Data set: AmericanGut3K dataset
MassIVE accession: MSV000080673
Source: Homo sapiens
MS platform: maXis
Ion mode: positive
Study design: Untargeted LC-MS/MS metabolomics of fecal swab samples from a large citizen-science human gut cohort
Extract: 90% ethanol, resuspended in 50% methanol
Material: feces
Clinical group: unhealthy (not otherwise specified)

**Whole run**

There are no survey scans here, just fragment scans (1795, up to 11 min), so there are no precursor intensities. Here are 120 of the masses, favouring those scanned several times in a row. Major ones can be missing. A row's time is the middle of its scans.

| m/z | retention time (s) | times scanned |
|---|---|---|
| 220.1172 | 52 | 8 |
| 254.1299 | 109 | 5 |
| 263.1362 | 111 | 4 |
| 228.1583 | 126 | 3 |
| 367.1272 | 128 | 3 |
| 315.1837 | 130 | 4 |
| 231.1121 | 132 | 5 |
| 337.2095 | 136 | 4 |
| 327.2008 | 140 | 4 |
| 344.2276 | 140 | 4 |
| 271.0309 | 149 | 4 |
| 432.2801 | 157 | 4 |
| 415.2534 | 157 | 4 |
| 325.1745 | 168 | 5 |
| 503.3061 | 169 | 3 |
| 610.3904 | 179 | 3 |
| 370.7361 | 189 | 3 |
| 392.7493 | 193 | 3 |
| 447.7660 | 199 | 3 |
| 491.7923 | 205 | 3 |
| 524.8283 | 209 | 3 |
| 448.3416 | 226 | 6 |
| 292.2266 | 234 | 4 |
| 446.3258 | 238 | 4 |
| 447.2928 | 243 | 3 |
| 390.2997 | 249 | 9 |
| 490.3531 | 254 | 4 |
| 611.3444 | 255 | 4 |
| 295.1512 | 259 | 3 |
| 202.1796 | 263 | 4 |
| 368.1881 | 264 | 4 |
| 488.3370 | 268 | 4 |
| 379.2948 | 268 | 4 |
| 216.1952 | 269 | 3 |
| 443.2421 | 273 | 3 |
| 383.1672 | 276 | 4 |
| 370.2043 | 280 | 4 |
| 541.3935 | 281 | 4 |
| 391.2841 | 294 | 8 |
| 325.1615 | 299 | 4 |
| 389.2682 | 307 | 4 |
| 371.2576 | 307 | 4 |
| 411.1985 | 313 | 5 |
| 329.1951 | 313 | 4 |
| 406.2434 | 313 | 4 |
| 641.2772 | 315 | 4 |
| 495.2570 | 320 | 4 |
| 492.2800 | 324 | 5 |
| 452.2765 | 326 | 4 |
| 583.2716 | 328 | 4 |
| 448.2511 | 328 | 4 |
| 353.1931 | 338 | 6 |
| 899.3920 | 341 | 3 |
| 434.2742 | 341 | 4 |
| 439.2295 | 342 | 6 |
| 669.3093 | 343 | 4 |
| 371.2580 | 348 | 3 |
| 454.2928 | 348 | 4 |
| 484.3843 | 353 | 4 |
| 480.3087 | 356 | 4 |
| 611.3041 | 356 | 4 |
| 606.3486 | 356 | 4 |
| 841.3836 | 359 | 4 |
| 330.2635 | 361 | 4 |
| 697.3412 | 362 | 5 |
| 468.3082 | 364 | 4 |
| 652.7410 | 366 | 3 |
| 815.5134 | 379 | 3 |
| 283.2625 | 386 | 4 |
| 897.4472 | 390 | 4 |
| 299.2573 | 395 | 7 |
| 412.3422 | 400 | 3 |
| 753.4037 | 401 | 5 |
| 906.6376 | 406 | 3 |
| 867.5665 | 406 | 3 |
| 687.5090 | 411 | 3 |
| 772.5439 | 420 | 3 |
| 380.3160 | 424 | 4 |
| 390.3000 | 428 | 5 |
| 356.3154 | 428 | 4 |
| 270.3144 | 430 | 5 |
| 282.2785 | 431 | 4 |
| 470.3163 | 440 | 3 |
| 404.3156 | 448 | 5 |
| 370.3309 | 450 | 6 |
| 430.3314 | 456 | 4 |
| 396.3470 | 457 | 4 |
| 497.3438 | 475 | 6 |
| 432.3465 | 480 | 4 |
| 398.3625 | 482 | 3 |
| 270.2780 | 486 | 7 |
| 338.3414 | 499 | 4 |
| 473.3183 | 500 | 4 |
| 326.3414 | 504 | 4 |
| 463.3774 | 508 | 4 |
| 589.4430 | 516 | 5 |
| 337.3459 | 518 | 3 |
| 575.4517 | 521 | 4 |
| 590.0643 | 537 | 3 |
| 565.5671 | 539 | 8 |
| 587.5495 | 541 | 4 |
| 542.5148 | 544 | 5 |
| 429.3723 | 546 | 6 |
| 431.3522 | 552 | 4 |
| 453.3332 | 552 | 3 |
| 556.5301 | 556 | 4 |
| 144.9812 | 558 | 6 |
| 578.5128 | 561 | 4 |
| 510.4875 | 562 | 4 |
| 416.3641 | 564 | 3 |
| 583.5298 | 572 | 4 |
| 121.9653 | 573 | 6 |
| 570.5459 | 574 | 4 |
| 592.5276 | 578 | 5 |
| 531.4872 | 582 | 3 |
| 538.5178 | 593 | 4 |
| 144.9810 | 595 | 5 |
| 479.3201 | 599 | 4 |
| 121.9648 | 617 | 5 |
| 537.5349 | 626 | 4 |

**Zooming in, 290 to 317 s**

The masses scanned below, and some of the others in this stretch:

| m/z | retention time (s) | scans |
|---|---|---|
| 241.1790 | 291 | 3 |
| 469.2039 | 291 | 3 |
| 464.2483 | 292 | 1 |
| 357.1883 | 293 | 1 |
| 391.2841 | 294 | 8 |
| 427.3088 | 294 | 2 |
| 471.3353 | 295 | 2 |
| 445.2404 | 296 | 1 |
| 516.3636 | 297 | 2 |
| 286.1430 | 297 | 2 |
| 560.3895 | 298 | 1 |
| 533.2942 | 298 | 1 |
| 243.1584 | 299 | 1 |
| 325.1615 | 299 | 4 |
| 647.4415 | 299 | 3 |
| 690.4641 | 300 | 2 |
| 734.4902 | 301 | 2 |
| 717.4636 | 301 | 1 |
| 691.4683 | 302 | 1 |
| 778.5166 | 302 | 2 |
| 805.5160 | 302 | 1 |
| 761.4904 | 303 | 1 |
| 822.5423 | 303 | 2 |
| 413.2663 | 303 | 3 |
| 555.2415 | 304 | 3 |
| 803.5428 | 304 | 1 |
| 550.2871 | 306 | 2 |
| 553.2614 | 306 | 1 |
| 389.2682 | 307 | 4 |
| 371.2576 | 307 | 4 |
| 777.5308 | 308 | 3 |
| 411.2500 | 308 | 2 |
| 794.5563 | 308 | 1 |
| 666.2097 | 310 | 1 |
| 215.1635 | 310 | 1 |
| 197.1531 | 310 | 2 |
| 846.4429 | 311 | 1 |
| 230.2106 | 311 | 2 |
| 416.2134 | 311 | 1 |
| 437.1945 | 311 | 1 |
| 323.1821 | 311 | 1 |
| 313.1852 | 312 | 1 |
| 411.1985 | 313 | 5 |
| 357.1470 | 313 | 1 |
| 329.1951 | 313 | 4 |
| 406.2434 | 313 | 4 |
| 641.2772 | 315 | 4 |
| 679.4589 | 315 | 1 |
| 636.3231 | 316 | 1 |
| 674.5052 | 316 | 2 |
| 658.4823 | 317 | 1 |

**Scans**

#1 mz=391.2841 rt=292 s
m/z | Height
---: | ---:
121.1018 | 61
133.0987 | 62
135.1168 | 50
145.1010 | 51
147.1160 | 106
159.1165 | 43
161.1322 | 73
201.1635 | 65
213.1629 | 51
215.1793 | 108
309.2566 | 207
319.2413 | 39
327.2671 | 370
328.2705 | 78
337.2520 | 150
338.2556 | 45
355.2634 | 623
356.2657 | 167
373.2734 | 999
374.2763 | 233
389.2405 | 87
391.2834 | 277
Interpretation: Tentative: 12-Ketolithocholic acid (C24H38O4, [M+H]+), CC(CCC(=O)O)C1CCC2C3CCC4CC(O)CCC4(C)C3CC(=O)C12C, or a close isomer. Class: Lipids and lipid-like molecules > Steroids and steroid derivatives.
Peak assignments:
121.1018 = C9H13+
135.1168 = C10H15+
145.1010 = C11H13+
147.1160 = C11H15+
159.1165 = C12H15+
161.1322 = C12H17+
201.1635 = C15H21+
213.1629 = C16H21+
215.1793 = C16H23+
309.2566 = C23H33+
319.2413 = C24H31+
327.2671 = C23H35O+
337.2520 = C24H33O+
355.2634 = C24H35O2+
373.2734 = C24H37O3+
391.2834 = C24H39O4+ precursor

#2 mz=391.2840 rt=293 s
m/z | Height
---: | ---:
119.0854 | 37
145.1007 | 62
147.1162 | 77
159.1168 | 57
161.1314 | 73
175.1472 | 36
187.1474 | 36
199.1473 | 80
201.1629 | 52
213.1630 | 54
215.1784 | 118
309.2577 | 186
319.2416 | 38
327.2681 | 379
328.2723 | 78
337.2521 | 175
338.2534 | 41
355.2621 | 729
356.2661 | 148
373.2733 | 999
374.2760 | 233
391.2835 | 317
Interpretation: Level 3: C24H38O4 | [M+H]+ | 12-Ketolithocholic acid or isomer | CC(CCC(=O)O)C1CCC2C3CCC4CC(O)CCC4(C)C3CC(=O)C12C. Belongs to Lipids and lipid-like molecules > Steroids and steroid derivatives.
Peak assignments:
119.0854 = C9H11+
145.1007 = C11H13+
147.1162 = C11H15+
159.1168 = C12H15+
161.1314 = C12H17+
175.1472 = C13H19+
187.1474 = C14H19+
199.1473 = C15H19+
201.1629 = C15H21+
213.1630 = C16H21+
215.1784 = C16H23+
309.2577 = C23H33+
319.2416 = C24H31+
327.2681 = C23H35O+
337.2521 = C24H33O+
355.2621 = C24H35O2+
373.2733 = C24H37O3+
391.2835 = C24H39O4+ precursor

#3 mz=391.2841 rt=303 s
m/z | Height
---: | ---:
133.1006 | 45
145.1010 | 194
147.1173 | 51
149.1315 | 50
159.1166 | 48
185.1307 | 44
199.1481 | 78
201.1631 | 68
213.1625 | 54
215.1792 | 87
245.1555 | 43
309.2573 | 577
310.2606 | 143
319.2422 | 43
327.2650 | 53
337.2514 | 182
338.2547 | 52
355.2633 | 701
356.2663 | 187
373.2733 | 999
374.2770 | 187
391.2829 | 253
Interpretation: Level 3: C24H38O4 | [M+H]+ | 12-Ketolithocholic acid or isomer | CC(CCC(=O)O)C1CCC2C3CCC4CC(O)CCC4(C)C3CC(=O)C12C. Compound class: Lipids and lipid-like molecules / Steroids and steroid derivatives.
Peak assignments:
145.1010 = C11H13+
149.1315 = C11H17+
199.1481 = C15H19+
201.1631 = C15H21+
213.1625 = C16H21+
215.1792 = C16H23+
309.2573 = C23H33+
319.2422 = C24H31+
337.2514 = C24H33O+
355.2633 = C24H35O2+
373.2733 = C24H37O3+
391.2829 = C24H39O4+ precursor

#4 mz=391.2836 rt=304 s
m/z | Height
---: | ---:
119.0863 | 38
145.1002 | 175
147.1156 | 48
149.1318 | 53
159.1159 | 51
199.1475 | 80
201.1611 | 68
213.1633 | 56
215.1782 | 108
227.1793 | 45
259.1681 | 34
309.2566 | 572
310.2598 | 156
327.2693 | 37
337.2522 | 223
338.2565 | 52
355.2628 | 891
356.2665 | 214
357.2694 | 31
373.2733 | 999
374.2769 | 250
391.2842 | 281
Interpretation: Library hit: 12-Ketolithocholic acid; C24H38O4; [M+H]+; CC12C(=O)CC3C(CCC4CC(O)CCC43C)C1CCC2C(C)CCC(=O)O. Class: Lipids and lipid-like molecules > Steroids and steroid derivatives.
Peak assignments:
145.1002 = C11H13+
149.1318 = C11H17+
199.1475 = C15H19+
213.1633 = C16H21+
215.1782 = C16H23+
227.1793 = C17H23+
259.1681 = C17H23O2+
309.2566 = C23H33+
337.2522 = C24H33O+
355.2628 = C24H35O2+
373.2733 = C24H37O3+
391.2842 = C24H39O4+ precursor

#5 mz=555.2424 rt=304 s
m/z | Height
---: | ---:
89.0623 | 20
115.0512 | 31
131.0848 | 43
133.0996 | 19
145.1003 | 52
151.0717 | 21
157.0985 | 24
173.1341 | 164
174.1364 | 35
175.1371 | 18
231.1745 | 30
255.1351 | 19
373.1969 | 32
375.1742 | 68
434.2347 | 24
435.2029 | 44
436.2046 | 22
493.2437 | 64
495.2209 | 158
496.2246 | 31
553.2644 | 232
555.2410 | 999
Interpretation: Best ion formula, uncertain: C25H40NaO12+. This ion alone may not settle the call.

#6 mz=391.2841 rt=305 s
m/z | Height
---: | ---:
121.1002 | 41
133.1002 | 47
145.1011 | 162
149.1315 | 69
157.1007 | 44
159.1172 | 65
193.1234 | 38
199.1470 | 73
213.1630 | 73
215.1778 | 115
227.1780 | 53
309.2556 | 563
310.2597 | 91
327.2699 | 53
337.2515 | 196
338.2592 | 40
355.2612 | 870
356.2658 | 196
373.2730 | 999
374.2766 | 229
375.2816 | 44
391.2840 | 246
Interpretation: Formula C24H38O4, ion [M+H]+. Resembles 12-Ketolithocholic acid (CC(CCC(=O)O)C1CCC2C3CCC4CC(O)CCC4(C)C3CC(=O)C12C) but not peak for peak; possibly an isomer. Class: Lipids and lipid-like molecules / Steroids and steroid derivatives.
Peak assignments:
145.1011 = C11H13+
149.1315 = C11H17+
199.1470 = C15H19+
213.1630 = C16H21+
215.1778 = C16H23+
227.1780 = C17H23+
309.2556 = C23H33+
337.2515 = C24H33O+
355.2612 = C24H35O2+
373.2730 = C24H37O3+
391.2840 = C24H39O4+ precursor

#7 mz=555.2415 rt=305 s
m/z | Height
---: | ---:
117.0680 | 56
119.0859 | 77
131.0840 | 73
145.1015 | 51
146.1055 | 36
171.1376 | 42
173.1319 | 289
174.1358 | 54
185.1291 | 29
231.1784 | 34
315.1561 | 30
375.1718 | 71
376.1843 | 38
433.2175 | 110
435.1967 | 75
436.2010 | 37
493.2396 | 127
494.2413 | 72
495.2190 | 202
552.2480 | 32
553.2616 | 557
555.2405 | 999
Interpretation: Best ion formula, uncertain: C25H40NaO12+. This ion alone may not settle the call. Estimated probability 0.74.
Peak assignments:
119.0859 = C9H11+
145.1015 = C11H13+
171.1376 = C10H19O2+
173.1319 = C13H17+
315.1561 = C17H24NaO4+
433.2175 = C22H34NaO7+
435.1967 = C21H32NaO8+
493.2396 = C24H38NaO9+
495.2190 = C23H36NaO10+
555.2405 = C25H40NaO12+ precursor

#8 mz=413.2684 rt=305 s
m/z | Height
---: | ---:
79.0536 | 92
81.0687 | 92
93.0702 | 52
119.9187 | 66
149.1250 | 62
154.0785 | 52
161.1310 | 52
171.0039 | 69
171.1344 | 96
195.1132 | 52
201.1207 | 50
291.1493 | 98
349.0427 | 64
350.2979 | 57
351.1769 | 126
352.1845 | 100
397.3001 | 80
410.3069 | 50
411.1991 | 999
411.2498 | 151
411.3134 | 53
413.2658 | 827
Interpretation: By mass alone: 93.0702 C7H9+, 79.0536 C6H7+. No confident formula. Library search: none.

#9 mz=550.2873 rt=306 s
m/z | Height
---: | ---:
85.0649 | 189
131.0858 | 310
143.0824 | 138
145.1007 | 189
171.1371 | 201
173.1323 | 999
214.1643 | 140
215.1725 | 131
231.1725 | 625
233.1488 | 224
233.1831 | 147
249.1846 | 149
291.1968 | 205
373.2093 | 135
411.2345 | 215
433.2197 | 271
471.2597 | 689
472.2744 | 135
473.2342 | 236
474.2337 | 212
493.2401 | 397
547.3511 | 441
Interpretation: Best ion formula, uncertain: C25H44NO12+. A better scan would help confirm this. Estimated probability 0.81.
Peak assignments:
85.0649 = C5H9O+
131.0858 = C10H11+
145.1007 = C11H13+
171.1371 = C10H19O2+
173.1323 = C13H17+
231.1725 = C16H23O+
249.1846 = C16H25O2+
291.1968 = C21H25N+•
373.2093 = C18H31NO7+•
411.2345 = C22H35O7+
433.2197 = C24H33O7+
471.2597 = C24H39O9+
474.2337 = C22H36NO10+

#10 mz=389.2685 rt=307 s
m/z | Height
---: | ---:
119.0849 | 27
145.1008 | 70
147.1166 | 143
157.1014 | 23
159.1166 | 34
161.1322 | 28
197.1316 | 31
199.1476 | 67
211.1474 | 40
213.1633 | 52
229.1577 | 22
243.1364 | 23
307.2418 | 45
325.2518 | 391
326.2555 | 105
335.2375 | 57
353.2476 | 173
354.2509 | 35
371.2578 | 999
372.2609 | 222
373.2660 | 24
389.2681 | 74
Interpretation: Ion formula C24H37O4+; adduct and structure open. Estimated probability 1.00. Likely class: Steroids and steroid derivatives.
Peak assignments:
145.1008 = C11H13+
147.1166 = C11H15+
199.1476 = C15H19+
211.1474 = C16H19+
213.1633 = C16H21+
307.2418 = C23H31+
325.2518 = C23H33O+
335.2375 = C24H31O+
353.2476 = C24H33O2+
371.2578 = C24H35O3+
389.2681 = C24H37O4+ precursor

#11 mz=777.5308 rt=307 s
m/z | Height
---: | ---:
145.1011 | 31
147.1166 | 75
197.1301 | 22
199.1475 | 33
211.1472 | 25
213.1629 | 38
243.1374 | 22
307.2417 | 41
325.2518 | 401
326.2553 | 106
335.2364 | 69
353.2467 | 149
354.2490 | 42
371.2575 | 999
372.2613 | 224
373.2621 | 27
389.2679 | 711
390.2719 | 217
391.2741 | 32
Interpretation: Ion formula C48H73O8+; adduct and structure open. Estimated probability 1.00. Likely class: Steroids and steroid derivatives.
Peak assignments:
147.1166 = C11H15+
307.2417 = C23H31+
325.2518 = C23H33O+
335.2364 = C24H31O+
353.2467 = C24H33O2+
371.2575 = C24H35O3+
389.2679 = C24H37O4+

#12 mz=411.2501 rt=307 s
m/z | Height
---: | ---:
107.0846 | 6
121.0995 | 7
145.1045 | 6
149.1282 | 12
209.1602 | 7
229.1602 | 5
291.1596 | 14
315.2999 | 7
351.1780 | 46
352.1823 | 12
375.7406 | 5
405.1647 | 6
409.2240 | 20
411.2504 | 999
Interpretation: Best ion formula, uncertain: C24H36NaO4+. A better scan would help confirm this.

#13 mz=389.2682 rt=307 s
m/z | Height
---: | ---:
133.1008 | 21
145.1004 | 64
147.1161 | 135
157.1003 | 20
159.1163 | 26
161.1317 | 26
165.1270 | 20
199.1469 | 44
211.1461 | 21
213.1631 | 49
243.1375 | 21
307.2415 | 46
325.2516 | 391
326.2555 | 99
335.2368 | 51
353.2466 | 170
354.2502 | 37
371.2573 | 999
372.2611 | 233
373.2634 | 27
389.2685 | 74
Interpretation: Ion formula C24H37O4+; adduct and structure open. Estimated probability 1.00. Likely class: Steroids and steroid derivatives.
Peak assignments:
145.1004 = C11H13+
147.1161 = C11H15+
199.1469 = C15H19+
213.1631 = C16H21+
307.2415 = C23H31+
325.2516 = C23H33O+
335.2368 = C24H31O+
353.2466 = C24H33O2+
371.2573 = C24H35O3+
389.2685 = C24H37O4+ precursor

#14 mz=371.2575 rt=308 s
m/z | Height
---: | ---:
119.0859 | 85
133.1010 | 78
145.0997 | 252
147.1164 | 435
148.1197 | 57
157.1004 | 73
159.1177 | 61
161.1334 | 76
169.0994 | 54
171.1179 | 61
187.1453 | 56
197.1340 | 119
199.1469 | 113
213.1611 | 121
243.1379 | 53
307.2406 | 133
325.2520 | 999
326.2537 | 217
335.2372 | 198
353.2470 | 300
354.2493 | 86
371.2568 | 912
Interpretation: Ion formula C24H35O3+; adduct and structure open. Estimated probability 1.00. Likely class: Steroids and steroid derivatives.
Peak assignments:
119.0859 = C9H11+
133.1010 = C10H13+
147.1164 = C11H15+
157.1004 = C12H13+
199.1469 = C15H19+
243.1379 = C16H19O2+
307.2406 = C23H31+
325.2520 = C23H33O+
335.2372 = C24H31O+
353.2470 = C24H33O2+
371.2568 = C24H35O3+ precursor
Chance of each structure for C24H34O3 [M+H]+:
CC(CCC(=O)O)C1CCC2C3C=CC4C=CCCC4(C)C3CC(=O)C12C (in silico) 10%
3-Oxo-5beta-chola-8(14),11-dien-24-oic Acid, CC(CCC(=O)O)C1CCC2=C3CCC4CC(=O)CCC4(C)C3C=CC21C 4%
none of these 86%

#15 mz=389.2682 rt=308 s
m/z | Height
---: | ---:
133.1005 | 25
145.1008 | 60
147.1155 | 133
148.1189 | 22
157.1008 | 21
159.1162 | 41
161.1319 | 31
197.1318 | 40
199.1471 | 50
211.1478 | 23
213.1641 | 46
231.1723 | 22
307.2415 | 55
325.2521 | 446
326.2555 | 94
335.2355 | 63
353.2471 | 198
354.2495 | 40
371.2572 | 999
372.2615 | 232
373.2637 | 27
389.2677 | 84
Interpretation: Ion formula C24H37O4+; adduct and structure open. Estimated probability 1.00. Likely class: Steroids and steroid derivatives.
Peak assignments:
145.1008 = C11H13+
147.1155 = C11H15+
159.1162 = C12H15+
199.1471 = C15H19+
213.1641 = C16H21+
307.2415 = C23H31+
325.2521 = C23H33O+
335.2355 = C24H31O+
353.2471 = C24H33O2+
371.2572 = C24H35O3+
389.2677 = C24H37O4+ precursor

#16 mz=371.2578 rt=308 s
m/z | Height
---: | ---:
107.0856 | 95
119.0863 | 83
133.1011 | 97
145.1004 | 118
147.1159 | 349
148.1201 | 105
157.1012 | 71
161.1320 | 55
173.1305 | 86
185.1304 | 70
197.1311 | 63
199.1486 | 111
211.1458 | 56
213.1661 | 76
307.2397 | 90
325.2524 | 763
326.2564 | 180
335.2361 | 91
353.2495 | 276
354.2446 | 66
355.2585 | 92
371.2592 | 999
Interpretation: Ion formula C24H35O3+; adduct and structure open. Estimated probability 1.00. Likely class: Steroids and steroid derivatives.
Peak assignments:
107.0856 = C8H11+
133.1011 = C10H13+
145.1004 = C11H13+
147.1159 = C11H15+
157.1012 = C12H13+
161.1320 = C12H17+
197.1311 = C15H17+
307.2397 = C23H31+
325.2524 = C23H33O+
335.2361 = C24H31O+
371.2592 = C24H35O3+ precursor
Chance of each structure for C24H34O3 [M+H]+:
CC(CCC(=O)O)C1CCC2C3C=CC4C=CCCC4(C)C3CC(=O)C12C (in silico) 10%
3-Oxo-5beta-chola-8(14),11-dien-24-oic Acid, CC(CCC(=O)O)C1CCC2=C3CCC4CC(=O)CCC4(C)C3C=CC21C 4%
none of these 86%

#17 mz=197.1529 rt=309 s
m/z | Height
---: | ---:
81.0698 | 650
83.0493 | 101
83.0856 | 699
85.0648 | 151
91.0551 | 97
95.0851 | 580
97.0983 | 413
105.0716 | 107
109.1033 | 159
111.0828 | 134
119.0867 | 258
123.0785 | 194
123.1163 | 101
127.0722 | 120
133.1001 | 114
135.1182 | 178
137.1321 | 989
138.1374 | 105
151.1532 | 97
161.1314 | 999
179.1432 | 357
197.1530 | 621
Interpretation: Ion formula C12H21O2+; adduct and structure open. Estimated probability 1.00.
Peak assignments:
81.0698 = C6H9+
83.0493 = C5H7O+
83.0856 = C6H11+
85.0648 = C5H9O+
95.0851 = C7H11+
123.1163 = C9H15+
133.1001 = C10H13+
137.1321 = C10H17+
161.1314 = C12H17+
179.1432 = C12H19O+
197.1530 = C12H21O2+ precursor

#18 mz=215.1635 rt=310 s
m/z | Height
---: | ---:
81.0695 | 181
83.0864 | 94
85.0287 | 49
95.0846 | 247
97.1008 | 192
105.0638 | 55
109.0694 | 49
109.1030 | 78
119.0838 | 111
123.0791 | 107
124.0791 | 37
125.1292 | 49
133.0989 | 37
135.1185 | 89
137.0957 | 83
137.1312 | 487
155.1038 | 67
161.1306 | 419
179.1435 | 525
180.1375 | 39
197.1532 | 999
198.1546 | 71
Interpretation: Ion formula C12H23O3+; adduct and structure open. This ion alone may not settle the call. Estimated probability 0.96.
Peak assignments:
81.0695 = C6H9+
85.0287 = C4H5O2+
95.0846 = C7H11+
97.1008 = C7H13+
137.0957 = C9H13O+
137.1312 = C10H17+
179.1435 = C12H19O+
197.1532 = C12H21O2+

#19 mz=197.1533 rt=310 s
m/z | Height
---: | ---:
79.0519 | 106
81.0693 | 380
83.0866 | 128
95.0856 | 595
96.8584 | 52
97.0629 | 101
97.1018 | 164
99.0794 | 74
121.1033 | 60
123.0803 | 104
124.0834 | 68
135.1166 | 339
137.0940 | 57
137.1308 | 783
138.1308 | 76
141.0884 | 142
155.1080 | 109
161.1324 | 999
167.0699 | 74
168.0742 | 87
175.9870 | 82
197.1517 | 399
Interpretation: Ion formula C12H21O2+; adduct and structure open. A better scan would help confirm this. Estimated probability 0.98.
Peak assignments:
81.0693 = C6H9+
95.0856 = C7H11+
97.1018 = C7H13+
99.0794 = C6H11O+
123.0803 = C8H11O+
135.1166 = C10H15+
161.1324 = C12H17+
197.1517 = C12H21O2+ precursor

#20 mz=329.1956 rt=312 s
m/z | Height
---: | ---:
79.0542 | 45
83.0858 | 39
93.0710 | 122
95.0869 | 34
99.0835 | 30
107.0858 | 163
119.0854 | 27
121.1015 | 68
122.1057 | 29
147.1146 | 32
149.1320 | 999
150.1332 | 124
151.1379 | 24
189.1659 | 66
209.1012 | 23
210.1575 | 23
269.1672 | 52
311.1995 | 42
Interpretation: Ion C17H29O6+, likely [M+H]+ of C17H28O6; structure open. A better scan would help confirm this. Estimated probability 0.88.
Peak assignments:
79.0542 = C6H7+
107.0858 = C8H11+
121.1015 = C9H13+
149.1320 = C11H17+

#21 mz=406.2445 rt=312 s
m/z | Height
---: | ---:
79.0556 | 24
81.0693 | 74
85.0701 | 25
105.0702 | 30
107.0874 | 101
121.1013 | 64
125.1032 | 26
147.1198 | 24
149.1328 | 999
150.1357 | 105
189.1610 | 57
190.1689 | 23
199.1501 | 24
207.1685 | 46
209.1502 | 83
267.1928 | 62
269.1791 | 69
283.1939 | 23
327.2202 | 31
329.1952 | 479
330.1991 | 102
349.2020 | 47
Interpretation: Best ion formula, uncertain: C19H36NO8+. A better scan would help confirm this. Estimated probability 0.79.
Peak assignments:
81.0693 = C6H9+
121.1013 = C9H13+
149.1328 = C11H17+
329.1952 = C17H29O6+

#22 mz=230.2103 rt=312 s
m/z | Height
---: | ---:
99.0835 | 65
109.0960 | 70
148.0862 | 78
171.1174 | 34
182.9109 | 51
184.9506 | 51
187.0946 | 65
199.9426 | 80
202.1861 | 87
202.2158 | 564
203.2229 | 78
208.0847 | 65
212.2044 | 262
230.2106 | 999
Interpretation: Ion formula C13H28NO2+; adduct and structure open. A better scan would help confirm this.

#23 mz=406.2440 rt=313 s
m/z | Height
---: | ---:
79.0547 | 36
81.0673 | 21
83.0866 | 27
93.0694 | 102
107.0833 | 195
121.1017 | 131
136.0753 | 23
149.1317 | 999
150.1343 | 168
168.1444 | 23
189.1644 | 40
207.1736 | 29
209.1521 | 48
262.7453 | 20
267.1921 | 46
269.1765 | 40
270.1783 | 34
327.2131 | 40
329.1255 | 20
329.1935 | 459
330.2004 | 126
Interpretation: Best ion formula, uncertain: C19H36NO8+. A better scan would help confirm this. Estimated probability 0.89.
Peak assignments:
93.0694 = C7H9+
121.1017 = C9H13+
149.1317 = C11H17+
209.1521 = C13H21O2+
329.1935 = C17H29O6+

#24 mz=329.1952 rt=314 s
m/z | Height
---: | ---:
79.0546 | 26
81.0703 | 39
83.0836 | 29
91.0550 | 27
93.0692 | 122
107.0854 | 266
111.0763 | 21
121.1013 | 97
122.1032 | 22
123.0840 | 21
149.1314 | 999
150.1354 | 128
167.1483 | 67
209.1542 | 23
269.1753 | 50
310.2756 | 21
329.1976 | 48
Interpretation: Ion C17H29O6+, likely [M+H]+ of C17H28O6; structure open. Estimated probability 0.88. Likely class: Carboxylic acids and derivatives.
Peak assignments:
93.0692 = C7H9+
107.0854 = C8H11+
121.1013 = C9H13+
149.1314 = C11H17+
269.1753 = C15H25O4+
329.1976 = C17H29O6+ precursor

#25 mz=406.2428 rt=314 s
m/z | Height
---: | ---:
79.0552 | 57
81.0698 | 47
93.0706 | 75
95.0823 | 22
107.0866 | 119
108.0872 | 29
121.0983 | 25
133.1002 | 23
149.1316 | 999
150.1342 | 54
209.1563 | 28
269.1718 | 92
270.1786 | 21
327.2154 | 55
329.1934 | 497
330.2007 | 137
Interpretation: Best ion formula, uncertain: C19H36NO8+. A better scan would help confirm this. Estimated probability 0.89.
Peak assignments:
81.0698 = C6H9+
93.0706 = C7H9+
149.1316 = C11H17+
327.2154 = C18H31O5+
329.1934 = C17H29O6+

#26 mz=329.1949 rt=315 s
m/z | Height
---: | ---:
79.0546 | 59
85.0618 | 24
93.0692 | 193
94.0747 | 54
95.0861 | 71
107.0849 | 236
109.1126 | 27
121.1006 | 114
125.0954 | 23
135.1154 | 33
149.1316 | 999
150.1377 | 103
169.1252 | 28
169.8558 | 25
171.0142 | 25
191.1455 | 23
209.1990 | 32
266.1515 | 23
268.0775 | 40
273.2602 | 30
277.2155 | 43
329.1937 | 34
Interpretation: Ion C17H29O6+, likely [M+H]+ of C17H28O6; structure open. A better scan would help confirm this. Estimated probability 0.88.
Peak assignments:
79.0546 = C6H7+
93.0692 = C7H9+
95.0861 = C7H11+
107.0849 = C8H11+
121.1006 = C9H13+
149.1316 = C11H17+
329.1937 = C17H29O6+ precursor

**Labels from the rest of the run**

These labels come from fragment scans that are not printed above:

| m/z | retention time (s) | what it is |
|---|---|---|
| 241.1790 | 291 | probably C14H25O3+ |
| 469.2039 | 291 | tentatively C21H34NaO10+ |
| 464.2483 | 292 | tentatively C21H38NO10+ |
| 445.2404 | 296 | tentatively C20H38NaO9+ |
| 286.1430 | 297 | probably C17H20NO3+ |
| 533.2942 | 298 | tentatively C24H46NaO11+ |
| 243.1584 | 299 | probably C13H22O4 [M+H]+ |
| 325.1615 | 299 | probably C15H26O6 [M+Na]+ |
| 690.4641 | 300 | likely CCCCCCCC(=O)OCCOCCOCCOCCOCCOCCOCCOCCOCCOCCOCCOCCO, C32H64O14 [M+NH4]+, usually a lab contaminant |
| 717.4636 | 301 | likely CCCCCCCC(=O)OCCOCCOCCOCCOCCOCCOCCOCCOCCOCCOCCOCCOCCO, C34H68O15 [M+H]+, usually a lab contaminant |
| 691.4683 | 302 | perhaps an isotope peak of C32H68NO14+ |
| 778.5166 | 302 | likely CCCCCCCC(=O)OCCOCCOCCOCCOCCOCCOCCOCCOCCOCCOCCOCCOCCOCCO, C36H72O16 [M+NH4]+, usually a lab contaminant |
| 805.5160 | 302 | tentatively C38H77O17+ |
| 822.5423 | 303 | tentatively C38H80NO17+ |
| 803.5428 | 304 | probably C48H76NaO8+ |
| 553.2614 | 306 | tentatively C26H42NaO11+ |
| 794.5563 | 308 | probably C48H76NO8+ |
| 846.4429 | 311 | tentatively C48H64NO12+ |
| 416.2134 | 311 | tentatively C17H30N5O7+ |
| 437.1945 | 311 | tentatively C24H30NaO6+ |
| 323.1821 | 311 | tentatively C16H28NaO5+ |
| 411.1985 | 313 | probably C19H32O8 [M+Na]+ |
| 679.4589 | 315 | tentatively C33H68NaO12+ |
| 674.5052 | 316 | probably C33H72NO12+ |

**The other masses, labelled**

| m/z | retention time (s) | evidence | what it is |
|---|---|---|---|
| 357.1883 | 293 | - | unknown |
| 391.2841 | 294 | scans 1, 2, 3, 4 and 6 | putatively 12-Ketolithocholic acid, C24H38O4 [M+H]+ |
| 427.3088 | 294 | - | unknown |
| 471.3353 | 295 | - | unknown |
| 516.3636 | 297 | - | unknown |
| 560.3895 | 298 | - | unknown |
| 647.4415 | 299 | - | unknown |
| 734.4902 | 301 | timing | probably [M+NH4]+ of the molecule that gives 717.4636 (C34H68O15), usually a lab contaminant |
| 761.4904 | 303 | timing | probably [M+H]+ of the molecule that gives 778.5166 (C36H72O16), usually a lab contaminant |
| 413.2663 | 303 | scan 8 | unknown |
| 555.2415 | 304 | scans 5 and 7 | tentatively C25H40NaO12+ |
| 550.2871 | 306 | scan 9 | tentatively C25H44NO12+ |
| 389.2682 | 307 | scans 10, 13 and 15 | C24H37O4+ |
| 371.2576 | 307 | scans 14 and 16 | C24H35O3+ |
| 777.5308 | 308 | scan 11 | C48H73O8+ |
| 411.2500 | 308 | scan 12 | tentatively C24H36NaO4+ |
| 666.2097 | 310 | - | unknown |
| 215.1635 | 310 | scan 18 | probably C12H23O3+ |
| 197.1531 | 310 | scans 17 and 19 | C12H21O2+ |
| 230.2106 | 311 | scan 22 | probably C13H28NO2+ |
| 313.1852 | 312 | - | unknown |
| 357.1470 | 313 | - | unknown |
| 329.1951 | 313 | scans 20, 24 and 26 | probably C17H28O6 [M+H]+ |
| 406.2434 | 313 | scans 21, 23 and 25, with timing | probably [M+NH4]+ of the molecule that gives 411.1985 (C19H32O8) |
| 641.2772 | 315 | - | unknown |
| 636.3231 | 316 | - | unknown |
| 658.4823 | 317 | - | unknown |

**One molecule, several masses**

- At 301 s, 2 masses probably come from one molecule, likely CCCCCCCC(=O)OCCOCCOCCOCCOCCOCCOCCOCCOCCOCCOCCOCCOCCO (C34H68O15), usually a lab contaminant: 717.4636 [M+H]+ and 734.4902 [M+NH4]+.
- At 302 s, 2 masses probably come from one molecule, likely CCCCCCCC(=O)OCCOCCOCCOCCOCCOCCOCCOCCOCCOCCOCCOCCOCCOCCO (C36H72O16), usually a lab contaminant: 778.5166 [M+NH4]+ and 761.4904 [M+H]+.
- At 313 s, 2 masses probably come from one molecule, C19H32O8: 411.1985 [M+Na]+ and 406.2434 [M+NH4]+.